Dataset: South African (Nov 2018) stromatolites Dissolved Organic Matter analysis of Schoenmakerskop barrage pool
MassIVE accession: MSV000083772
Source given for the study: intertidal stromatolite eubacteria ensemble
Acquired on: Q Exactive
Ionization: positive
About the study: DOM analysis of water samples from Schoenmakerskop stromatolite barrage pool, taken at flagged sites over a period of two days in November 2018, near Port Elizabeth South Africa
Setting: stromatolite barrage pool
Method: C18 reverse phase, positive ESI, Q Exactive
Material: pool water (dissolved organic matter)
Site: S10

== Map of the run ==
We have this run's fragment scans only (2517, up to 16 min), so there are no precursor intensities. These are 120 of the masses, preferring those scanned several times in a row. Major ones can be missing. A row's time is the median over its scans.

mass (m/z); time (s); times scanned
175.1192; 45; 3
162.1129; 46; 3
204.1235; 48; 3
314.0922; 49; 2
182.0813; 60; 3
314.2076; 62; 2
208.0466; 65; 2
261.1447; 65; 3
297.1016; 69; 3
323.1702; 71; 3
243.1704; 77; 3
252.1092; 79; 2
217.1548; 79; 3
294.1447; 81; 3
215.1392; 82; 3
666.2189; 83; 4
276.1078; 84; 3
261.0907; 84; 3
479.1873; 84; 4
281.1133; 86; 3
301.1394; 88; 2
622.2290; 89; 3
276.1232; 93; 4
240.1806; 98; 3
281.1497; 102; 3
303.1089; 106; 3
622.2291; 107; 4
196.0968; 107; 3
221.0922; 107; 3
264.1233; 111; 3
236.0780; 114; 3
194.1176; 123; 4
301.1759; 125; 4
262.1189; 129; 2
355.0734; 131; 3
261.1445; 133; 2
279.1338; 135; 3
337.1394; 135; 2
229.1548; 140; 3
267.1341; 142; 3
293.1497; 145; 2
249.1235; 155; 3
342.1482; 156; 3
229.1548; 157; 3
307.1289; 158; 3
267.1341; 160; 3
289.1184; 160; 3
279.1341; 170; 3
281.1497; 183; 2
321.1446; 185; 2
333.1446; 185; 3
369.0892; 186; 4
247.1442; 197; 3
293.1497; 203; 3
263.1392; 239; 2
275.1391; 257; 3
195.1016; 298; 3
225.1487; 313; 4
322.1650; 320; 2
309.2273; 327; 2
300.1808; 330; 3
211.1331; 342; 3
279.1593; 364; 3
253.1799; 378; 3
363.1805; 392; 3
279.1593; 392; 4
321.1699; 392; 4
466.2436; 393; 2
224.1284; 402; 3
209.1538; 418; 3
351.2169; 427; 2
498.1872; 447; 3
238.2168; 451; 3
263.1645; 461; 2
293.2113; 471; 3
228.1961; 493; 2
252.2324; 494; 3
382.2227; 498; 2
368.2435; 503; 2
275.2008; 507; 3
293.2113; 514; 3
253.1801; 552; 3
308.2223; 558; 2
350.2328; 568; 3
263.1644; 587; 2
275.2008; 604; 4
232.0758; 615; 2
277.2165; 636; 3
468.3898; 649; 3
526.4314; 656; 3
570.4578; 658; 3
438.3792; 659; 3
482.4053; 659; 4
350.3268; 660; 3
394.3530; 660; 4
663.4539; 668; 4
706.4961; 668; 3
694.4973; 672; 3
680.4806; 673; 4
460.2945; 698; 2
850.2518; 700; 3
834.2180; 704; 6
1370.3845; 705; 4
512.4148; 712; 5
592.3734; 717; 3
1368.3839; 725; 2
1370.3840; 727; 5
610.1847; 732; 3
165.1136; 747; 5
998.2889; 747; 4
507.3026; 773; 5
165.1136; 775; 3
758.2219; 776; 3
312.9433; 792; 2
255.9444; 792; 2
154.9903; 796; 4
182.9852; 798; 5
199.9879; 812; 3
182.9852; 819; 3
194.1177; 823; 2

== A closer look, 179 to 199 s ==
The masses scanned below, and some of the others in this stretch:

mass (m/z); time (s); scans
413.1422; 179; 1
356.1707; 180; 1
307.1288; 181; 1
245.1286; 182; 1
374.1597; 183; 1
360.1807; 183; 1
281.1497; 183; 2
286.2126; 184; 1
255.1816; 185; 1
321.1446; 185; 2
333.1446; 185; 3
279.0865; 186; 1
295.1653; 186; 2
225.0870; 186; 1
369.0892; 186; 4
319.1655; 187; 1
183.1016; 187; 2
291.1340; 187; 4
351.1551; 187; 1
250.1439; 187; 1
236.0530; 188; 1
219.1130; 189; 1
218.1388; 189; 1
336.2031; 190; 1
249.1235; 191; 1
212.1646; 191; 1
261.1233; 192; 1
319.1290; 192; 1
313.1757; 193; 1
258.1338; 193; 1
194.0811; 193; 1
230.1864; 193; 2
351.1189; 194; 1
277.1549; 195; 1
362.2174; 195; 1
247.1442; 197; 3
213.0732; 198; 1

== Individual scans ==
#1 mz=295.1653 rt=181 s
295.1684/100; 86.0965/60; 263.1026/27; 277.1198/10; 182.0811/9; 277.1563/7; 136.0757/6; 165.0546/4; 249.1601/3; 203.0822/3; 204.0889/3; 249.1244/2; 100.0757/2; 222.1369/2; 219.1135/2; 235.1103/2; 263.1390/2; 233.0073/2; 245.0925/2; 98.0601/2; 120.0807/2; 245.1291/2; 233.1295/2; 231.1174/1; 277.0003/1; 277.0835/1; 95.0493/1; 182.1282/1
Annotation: Low-mass fragments fit 136.0757 C8H10NO+, 86.0965 C5H12N+. Often a marker: 86.0965 (leucine or isoleucine immonium); isomers are possible.

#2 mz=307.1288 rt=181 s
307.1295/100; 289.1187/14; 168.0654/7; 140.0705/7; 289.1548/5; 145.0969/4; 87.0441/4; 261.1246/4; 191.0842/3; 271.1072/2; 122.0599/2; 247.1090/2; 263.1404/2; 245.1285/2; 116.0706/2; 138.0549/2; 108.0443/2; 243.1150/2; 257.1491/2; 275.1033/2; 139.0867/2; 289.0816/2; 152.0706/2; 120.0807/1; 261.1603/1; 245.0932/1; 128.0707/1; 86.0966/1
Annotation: The ion is C15H19N2O5+. A better scan would help confirm this. (p = 0.97).
Assigned peaks:
  86.0966 C5H12N+
  87.0441 C4H7O2+
  108.0443 C6H6NO+
  116.0706 C5H10NO2+
  120.0807 C8H10N+
  122.0599 C7H8NO+
  128.0707 C6H10NO2+
  138.0549 C7H8NO2+
  139.0867 C7H11N2O+
  140.0705 C7H10NO2+
  145.0969 C6H13N2O2+
  152.0706 C8H10NO2+
  168.0654 C8H10NO3+
  245.1285 C14H17N2O2+ (loss of CH2O3)
  271.1072 C15H15N2O3+ (loss of 2 H2O)
  275.1033 C14H15N2O4+ (loss of CH4O)
  289.1187 C15H17N2O4+ (loss of H2O)
  307.1295 C15H19N2O5+ precursor

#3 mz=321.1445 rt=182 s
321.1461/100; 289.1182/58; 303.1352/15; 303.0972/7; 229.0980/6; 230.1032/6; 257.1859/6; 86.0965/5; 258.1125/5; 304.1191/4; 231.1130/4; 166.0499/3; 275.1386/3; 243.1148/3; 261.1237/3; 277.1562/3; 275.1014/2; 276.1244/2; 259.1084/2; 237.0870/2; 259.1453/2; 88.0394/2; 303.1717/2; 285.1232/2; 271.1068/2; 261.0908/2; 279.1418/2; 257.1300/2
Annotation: The ion is C16H21N2O5+. (p = 1.00).
Assigned peaks:
  86.0965 C5H12N+
  166.0499 C8H8NO3+
  229.0980 C13H13N2O2+ (loss of C3H8O3)
  230.1032 C10H16NO5+ (loss of C6H5N)
  231.1130 C13H15N2O2+ (loss of C3H6O3)
  258.1125 C15H16NO3+ (loss of CH5NO2)
  261.1237 C14H17N2O3+ (loss of C2H4O2)
  275.1386 C15H19N2O3+ (loss of CH2O2)
  289.1182 C15H17N2O4+ (loss of CH4O)
  321.1461 C16H21N2O5+ precursor

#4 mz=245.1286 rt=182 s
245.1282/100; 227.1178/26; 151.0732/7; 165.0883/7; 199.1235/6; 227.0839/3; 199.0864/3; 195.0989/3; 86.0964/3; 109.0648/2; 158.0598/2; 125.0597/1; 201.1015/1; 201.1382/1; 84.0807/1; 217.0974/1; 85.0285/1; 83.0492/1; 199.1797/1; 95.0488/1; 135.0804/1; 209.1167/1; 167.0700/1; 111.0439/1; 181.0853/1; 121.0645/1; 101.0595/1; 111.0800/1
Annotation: Ion formula probably C14H17N2O2+. (p = 0.84).
Assigned peaks:
  84.0807 C5H10N+
  86.0964 C5H12N+
  109.0648 C7H9O+
  125.0597 C7H9O2+
  158.0598 C10H8NO+ (loss of C4H9NO)
  199.0864 C12H11N2O+ (loss of C2H6O)
  199.1235 C13H15N2+ (loss of CH2O2)
  201.1015 C12H13N2O+ (loss of C2H4O)
  201.1382 C13H17N2+ (loss of CO2)
  217.0974 C12H13N2O2+ (loss of C2H4)
  227.1178 C14H15N2O+ (loss of H2O)
  245.1282 C14H17N2O2+ precursor

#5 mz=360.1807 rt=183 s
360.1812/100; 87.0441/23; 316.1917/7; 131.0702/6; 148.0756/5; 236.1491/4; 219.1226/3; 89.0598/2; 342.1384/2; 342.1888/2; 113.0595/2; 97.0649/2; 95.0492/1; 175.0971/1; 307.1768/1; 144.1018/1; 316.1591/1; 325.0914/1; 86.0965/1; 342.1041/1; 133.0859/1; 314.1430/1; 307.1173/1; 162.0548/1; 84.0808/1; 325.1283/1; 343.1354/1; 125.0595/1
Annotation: Ranked ion formulas (unconfirmed): C20H26NO5+ 0.60. Under C20H26NO5+: assigned product ions: 219.1226 C10H19O5+, 175.0971 C8H15O4+, 131.0702 C6H11O3+, 113.0595 C6H9O2+, 97.0649 C6H9O+, 95.0492 C6H7O+, 87.0441 C4H7O2+. Neutral losses: CO2 to 316.1917.

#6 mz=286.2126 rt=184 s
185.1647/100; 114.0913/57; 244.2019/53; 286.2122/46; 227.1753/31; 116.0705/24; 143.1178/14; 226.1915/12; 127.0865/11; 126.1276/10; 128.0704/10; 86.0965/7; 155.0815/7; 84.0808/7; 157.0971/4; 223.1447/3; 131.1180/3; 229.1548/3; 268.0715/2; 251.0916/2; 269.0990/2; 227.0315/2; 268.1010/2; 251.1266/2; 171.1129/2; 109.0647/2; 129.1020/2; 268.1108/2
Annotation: Likely formula C14H27N3O3 ([M+H]+, ion C14H28N3O3+). (p = 0.95). Likely class: Carboxylic acids and derivatives.
Chance of each structure for C14H27N3O3 [M+H]+:
  CC(=O)NCCCCN(CCCCNC(C)=O)C(C)=O (in silico), p=0.11
  6-acetamido-N-(4-acetamidobutyl)hexanamide, CC(=O)NCCCCCC(=O)NCCCCNC(C)=O, p=0.06
  CC(=O)NCCCCNCCCCN(C(C)=O)C(C)=O (in silico), p=0.05
  none of these, p=0.78
Assigned peaks:
  84.0808 C5H10N+
  86.0965 C5H12N+
  114.0913 C6H12NO+
  116.0705 C5H10NO2+
  126.1276 C8H16N+
  127.0865 C6H11N2O+
  128.0704 C6H10NO2+
  143.1178 C7H15N2O+
  155.0815 C7H11N2O2+
  157.0971 C7H13N2O2+
  185.1647 C10H21N2O+
  226.1915 C12H24N3O+ (loss of C2H4O2)
  227.1753 C12H23N2O2+ (loss of C2H5NO)
  244.2019 C12H26N3O2+ (loss of C2H2O)
  286.2122 C14H28N3O3+ precursor

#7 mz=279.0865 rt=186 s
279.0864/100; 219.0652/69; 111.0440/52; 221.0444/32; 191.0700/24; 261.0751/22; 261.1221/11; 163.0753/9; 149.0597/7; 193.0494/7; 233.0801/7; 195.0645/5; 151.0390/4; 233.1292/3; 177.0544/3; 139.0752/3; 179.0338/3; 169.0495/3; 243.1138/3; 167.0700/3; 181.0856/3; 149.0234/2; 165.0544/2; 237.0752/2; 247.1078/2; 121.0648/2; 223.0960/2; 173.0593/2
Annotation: The ion is C14H15O6+. (p = 1.00).
Assigned peaks:
  111.0440 C6H7O2+
  139.0752 C8H11O2+
  149.0597 C9H9O2+
  151.0390 C8H7O3+
  163.0753 C10H11O2+
  169.0495 C8H9O4+
  177.0544 C10H9O3+
  179.0338 C9H7O4+
  191.0700 C11H11O3+ (loss of C3H4O3)
  193.0494 C10H9O4+ (loss of C4H6O2)
  195.0645 C10H11O4+ (loss of C4H4O2)
  219.0652 C12H11O4+ (loss of C2H4O2)
  221.0444 C11H9O5+ (loss of C3H6O)
  233.0801 C13H13O4+ (loss of CH2O2)
  261.0751 C14H13O5+ (loss of H2O)
  279.0864 C14H15O6+ precursor

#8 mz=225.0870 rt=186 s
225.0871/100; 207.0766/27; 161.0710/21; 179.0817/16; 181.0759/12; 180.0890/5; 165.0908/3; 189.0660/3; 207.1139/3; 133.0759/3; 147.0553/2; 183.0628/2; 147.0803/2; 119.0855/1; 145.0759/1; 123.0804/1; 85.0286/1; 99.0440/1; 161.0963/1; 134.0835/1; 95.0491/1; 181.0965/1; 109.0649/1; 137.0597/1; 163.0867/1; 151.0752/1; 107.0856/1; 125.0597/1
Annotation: Likely formula C10H12N2O4 ([M+H]+, ion C10H13N2O4+). (p = 0.92).
Assigned peaks:
  85.0286 C4H5O2+
  119.0855 C9H11+
  123.0804 C8H11O+
  133.0759 C8H9N2+ (loss of C2H4O4)
  145.0759 C9H9N2+ (loss of CH4O4)
  147.0553 C8H7N2O+ (loss of C2H6O3)
  161.0710 C9H9N2O+ (loss of CH2O2 + H2O)
  179.0817 C9H11N2O2+ (loss of CH2O2)
  180.0890 C9H12N2O2+•
  189.0660 C10H9N2O2+ (loss of 2 H2O)
  207.0766 C10H11N2O3+ (loss of H2O)
  225.0871 C10H13N2O4+ precursor

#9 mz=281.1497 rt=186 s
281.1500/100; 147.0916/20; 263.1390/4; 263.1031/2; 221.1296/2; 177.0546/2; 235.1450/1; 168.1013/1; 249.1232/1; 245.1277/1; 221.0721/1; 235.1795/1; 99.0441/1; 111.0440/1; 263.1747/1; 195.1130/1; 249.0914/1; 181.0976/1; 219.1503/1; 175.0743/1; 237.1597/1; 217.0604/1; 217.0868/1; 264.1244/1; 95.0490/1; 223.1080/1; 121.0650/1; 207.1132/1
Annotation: Ion formula probably C14H21N2O4+. (p = 0.84).
Assigned peaks:
  99.0441 C5H7O2+
  111.0440 C6H7O2+
  147.0916 C9H11N2+
  168.1013 C9H14NO2+
  177.0546 C10H9O3+
  235.1450 C13H19N2O2+ (loss of CH2O2)
  245.1277 C14H17N2O2+ (loss of 2 H2O)
  249.1232 C13H17N2O3+ (loss of CH4O)
  263.1390 C14H19N2O3+ (loss of H2O)
  281.1500 C14H21N2O4+ precursor

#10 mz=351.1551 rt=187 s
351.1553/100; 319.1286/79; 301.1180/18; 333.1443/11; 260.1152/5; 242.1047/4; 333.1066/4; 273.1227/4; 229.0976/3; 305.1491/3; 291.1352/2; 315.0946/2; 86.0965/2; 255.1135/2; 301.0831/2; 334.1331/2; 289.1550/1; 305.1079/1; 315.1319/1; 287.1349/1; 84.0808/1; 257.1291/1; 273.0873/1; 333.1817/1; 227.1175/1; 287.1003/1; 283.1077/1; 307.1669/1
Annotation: Likely formula C17H22N2O6 ([M+H]+, ion C17H23N2O6+). (p = 0.86).
Assigned peaks:
  229.0976 C13H13N2O2+
  273.1227 C15H17N2O3+ (loss of C2H6O3)
  301.1180 C16H17N2O4+
  319.1286 C16H19N2O5+ (loss of CH4O)
  333.1443 C17H21N2O5+ (loss of H2O)
  351.1553 C17H23N2O6+ precursor

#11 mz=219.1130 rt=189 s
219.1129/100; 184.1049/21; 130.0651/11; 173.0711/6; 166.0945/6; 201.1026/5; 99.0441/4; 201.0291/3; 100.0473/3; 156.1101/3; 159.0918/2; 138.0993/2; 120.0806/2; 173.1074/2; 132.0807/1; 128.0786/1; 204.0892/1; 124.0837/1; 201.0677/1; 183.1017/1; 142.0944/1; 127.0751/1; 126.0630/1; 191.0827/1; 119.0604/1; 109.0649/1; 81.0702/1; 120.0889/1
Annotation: Likely formula C12H14N2O2 ([M+H]+, ion C12H15N2O2+).

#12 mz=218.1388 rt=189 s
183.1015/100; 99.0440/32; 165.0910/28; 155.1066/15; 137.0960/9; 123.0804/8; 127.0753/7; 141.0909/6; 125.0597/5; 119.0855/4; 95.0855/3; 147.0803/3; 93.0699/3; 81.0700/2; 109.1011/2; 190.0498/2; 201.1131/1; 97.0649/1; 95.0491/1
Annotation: Likely formula C10H16O4 ([M+NH4]+, ion C10H20NO4+). (p = 0.99).
Chance of each structure for C10H16O4 [M+NH4]+:
  6,9-dioxo-decanoic acid, CC(=O)CCC(=O)CCCCC(=O)O, p=0.22
  none of these, p=0.78
Assigned peaks:
  99.0440 C5H7O2+
  123.0804 C8H11O+
  125.0597 C7H9O2+
  127.0753 C7H11O2+ (loss of C3H9NO2)
  137.0960 C9H13O+
  141.0909 C8H13O2+ (loss of C2H7NO2)
  155.1066 C9H15O2+ (loss of CH5NO2)
  165.0910 C10H13O2+ (loss of 2 H2O + NH3)
  183.1015 C10H15O3+ (loss of H2O + NH3)

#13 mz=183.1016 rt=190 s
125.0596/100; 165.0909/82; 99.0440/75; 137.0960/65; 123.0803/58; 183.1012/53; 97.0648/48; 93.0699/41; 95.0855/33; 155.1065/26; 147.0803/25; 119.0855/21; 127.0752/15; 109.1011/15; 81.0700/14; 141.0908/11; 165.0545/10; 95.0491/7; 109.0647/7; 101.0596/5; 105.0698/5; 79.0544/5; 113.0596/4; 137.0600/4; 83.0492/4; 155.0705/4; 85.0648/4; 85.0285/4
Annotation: Comes out with scan 12, and the two masses fit one molecule, C10H16O4, as [M+NH4]+ there and [M+H-H2O]+ here. That would make the ion C10H15O3+.
Assigned peaks:
  79.0544 C6H7+
  81.0700 C6H9+
  93.0699 C7H9+ (loss of C3H6O3)
  95.0491 C6H7O+ (loss of C4H8O2)
  95.0855 C7H11+ (loss of C3H4O3)
  97.0648 C6H9O+ (loss of C4H6O2)
  99.0440 C5H7O2+ (loss of C5H8O)
  101.0596 C5H9O2+ (loss of C5H6O)
  105.0698 C8H9+ (loss of C2H6O3)
  109.0647 C7H9O+ (loss of C3H6O2)
  109.1011 C8H13+ (loss of C2H2O3)
  113.0596 C6H9O2+ (loss of C4H6O)
  119.0855 C9H11+ (loss of CH2O2 + H2O)
  123.0803 C8H11O+ (loss of C2H4O2)
  125.0596 C7H9O2+ (loss of C3H6O)
  127.0752 C7H11O2+ (loss of C3H4O)
  137.0600 C8H9O2+ (loss of C2H6O)
  137.0960 C9H13O+ (loss of CH2O2)
  141.0908 C8H13O2+ (loss of C2H2O)
  147.0803 C10H11O+ (loss of 2 H2O)
  155.1065 C9H15O2+ (loss of CO)
  165.0909 C10H13O2+ (loss of H2O)
  183.1012 C10H15O3+ precursor

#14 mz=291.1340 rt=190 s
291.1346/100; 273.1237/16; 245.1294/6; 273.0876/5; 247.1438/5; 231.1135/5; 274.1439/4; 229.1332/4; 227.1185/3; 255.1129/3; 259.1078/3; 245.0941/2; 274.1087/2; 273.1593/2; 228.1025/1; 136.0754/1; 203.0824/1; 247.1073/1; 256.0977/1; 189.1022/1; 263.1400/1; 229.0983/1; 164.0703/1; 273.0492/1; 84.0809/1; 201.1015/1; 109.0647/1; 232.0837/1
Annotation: The ion is C15H19N2O4+. (p = 0.98).
Assigned peaks:
  84.0809 C5H10N+
  109.0647 C7H9O+
  136.0754 C8H10NO+
  164.0703 C9H10NO2+
  189.1022 C11H13N2O+
  201.1015 C12H13N2O+ (loss of C3H6O3)
  203.0824 C11H11N2O2+ (loss of C4H8O2)
  227.1185 C14H15N2O+ (loss of CH2O2 + H2O)
  228.1025 C14H14NO2+ (loss of CH5NO2)
  229.1332 C14H17N2O+ (loss of CH2O3)
  231.1135 C13H15N2O2+ (loss of C2H4O2)
  245.1294 C14H17N2O2+ (loss of CH2O2)
  247.1073 C13H15N2O3+ (loss of C2H4O)
  247.1438 C14H19N2O2+ (loss of CO2)
  255.1129 C15H15N2O2+ (loss of 2 H2O)
  256.0977 C15H14NO3+ (loss of H2O + NH3)
  259.1078 C14H15N2O3+ (loss of CH4O)
  263.1400 C14H19N2O3+ (loss of CO)
  273.1237 C15H17N2O3+ (loss of H2O)
  291.1346 C15H19N2O4+ precursor

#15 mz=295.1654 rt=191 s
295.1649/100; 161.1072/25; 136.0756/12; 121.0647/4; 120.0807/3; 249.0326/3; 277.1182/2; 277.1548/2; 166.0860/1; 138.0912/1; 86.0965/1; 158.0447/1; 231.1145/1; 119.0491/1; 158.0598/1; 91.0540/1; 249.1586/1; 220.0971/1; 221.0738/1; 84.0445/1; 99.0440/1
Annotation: The ion is C15H23N2O4+. (p = 1.00).
Assigned peaks:
  86.0965 C5H12N+
  120.0807 C8H10N+
  121.0647 C8H9O+
  136.0756 C8H10NO+
  138.0912 C8H12NO+
  158.0447 C6H8NO4+
  161.1072 C10H13N2+
  166.0860 C9H12NO2+
  277.1548 C15H21N2O3+ (loss of H2O)
  295.1649 C15H23N2O4+ precursor

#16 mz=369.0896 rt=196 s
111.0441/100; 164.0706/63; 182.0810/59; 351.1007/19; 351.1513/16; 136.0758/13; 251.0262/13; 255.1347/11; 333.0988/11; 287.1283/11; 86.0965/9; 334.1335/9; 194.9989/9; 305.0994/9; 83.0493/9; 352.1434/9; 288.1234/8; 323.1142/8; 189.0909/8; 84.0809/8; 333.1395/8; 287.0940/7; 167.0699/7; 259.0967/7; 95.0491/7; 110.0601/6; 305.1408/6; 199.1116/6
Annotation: Low-mass fragments fit 136.0758 C8H10NO+, 111.0441 C6H7O2+, 110.0601 C6H8NO+, 95.0491 C6H7O+, 86.0965 C5H12N+, 84.0809 C5H10N+, 83.0493 C5H7O+.

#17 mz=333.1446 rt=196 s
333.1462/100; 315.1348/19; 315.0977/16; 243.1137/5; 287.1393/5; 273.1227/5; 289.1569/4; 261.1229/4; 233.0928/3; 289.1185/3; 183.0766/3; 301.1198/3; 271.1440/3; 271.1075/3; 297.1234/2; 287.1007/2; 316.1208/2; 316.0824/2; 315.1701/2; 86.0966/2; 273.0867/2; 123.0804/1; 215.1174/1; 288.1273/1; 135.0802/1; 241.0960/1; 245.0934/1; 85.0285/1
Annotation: Likely formula C17H20N2O5 ([M+H]+, ion C17H21N2O5+). A better scan would help confirm this. (p = 0.84).
Assigned peaks:
  85.0285 C4H5O2+
  86.0966 C5H12N+
  123.0804 C8H11O+
  135.0802 C9H11O+
  183.0766 C8H11N2O3+
  215.1174 C13H15N2O+
  233.0928 C12H13N2O3+
  243.1137 C14H15N2O2+ (loss of C3H6O3)
  261.1229 C14H17N2O3+ (loss of C3H4O2)
  271.1075 C15H15N2O3+ (loss of C2H6O2)
  271.1440 C16H19N2O2+ (loss of CH2O3)
  273.0867 C14H13N2O4+ (loss of C3H8O)
  273.1227 C15H17N2O3+ (loss of C2H4O2)
  287.1393 C16H19N2O3+ (loss of CH2O2)
  289.1185 C15H17N2O4+ (loss of C2H4O)
  297.1234 C17H17N2O3+ (loss of 2 H2O)
  315.1348 C17H19N2O4+ (loss of H2O)
  333.1462 C17H21N2O5+ precursor

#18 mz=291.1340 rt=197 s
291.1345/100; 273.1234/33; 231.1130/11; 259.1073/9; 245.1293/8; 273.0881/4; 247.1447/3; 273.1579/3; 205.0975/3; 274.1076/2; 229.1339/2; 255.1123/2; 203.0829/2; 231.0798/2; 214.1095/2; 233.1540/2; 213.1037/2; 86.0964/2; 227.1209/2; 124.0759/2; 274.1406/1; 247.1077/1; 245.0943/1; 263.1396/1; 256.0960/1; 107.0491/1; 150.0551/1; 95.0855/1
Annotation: The ion is C15H19N2O4+. (p = 0.99).
Assigned peaks:
  86.0964 C5H12N+
  124.0759 C7H10NO+
  205.0975 C11H13N2O2+ (loss of C4H6O2)
  229.1339 C14H17N2O+ (loss of CH2O3)
  231.1130 C13H15N2O2+ (loss of C2H4O2)
  245.1293 C14H17N2O2+ (loss of CH2O2)
  247.1077 C13H15N2O3+ (loss of C2H4O)
  247.1447 C14H19N2O2+ (loss of CO2)
  255.1123 C15H15N2O2+ (loss of 2 H2O)
  259.1073 C14H15N2O3+ (loss of CH4O)
  273.1234 C15H17N2O3+ (loss of H2O)
  274.1076 C15H16NO4+ (loss of NH3)
  291.1345 C15H19N2O4+ precursor

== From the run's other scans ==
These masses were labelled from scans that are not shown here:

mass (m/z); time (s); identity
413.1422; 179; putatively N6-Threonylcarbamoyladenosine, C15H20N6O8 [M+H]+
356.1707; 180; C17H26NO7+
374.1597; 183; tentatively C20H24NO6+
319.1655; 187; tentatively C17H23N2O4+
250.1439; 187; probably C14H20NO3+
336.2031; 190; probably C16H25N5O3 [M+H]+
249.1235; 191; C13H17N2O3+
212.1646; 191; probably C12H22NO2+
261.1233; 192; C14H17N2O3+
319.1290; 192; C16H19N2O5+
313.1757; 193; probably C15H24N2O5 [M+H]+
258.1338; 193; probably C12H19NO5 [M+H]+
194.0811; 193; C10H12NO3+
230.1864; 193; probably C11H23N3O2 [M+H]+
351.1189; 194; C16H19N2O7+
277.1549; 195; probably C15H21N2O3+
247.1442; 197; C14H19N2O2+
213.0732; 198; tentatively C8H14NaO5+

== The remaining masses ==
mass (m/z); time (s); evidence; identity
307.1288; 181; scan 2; probably C15H19N2O5+
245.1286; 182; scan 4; tentatively C14H17N2O2+
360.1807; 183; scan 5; unknown
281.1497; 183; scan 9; tentatively C14H21N2O4+
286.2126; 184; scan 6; probably C14H27N3O3 [M+H]+
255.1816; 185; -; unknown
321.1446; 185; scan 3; C16H21N2O5+
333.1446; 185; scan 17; probably C17H20N2O5 [M+H]+
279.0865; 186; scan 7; C14H15O6+
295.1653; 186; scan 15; C15H23N2O4+
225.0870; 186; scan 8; probably C10H12N2O4 [M+H]+
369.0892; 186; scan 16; unknown
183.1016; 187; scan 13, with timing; probably [M+H-H2O]+ of the molecule that gives 218.1388 (C10H16O4)
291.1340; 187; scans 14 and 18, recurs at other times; C15H19N2O4+ (perhaps background, or a peak's tail)
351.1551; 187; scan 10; probably C17H22N2O6 [M+H]+
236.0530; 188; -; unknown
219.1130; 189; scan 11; probably C12H14N2O2 [M+H]+
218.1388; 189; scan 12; probably C10H16O4 [M+NH4]+
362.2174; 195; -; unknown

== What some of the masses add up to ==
- At 189 s, 2 masses probably come from one molecule, C10H16O4: 218.1388 [M+NH4]+ and 183.1016 [M+H-H2O]+.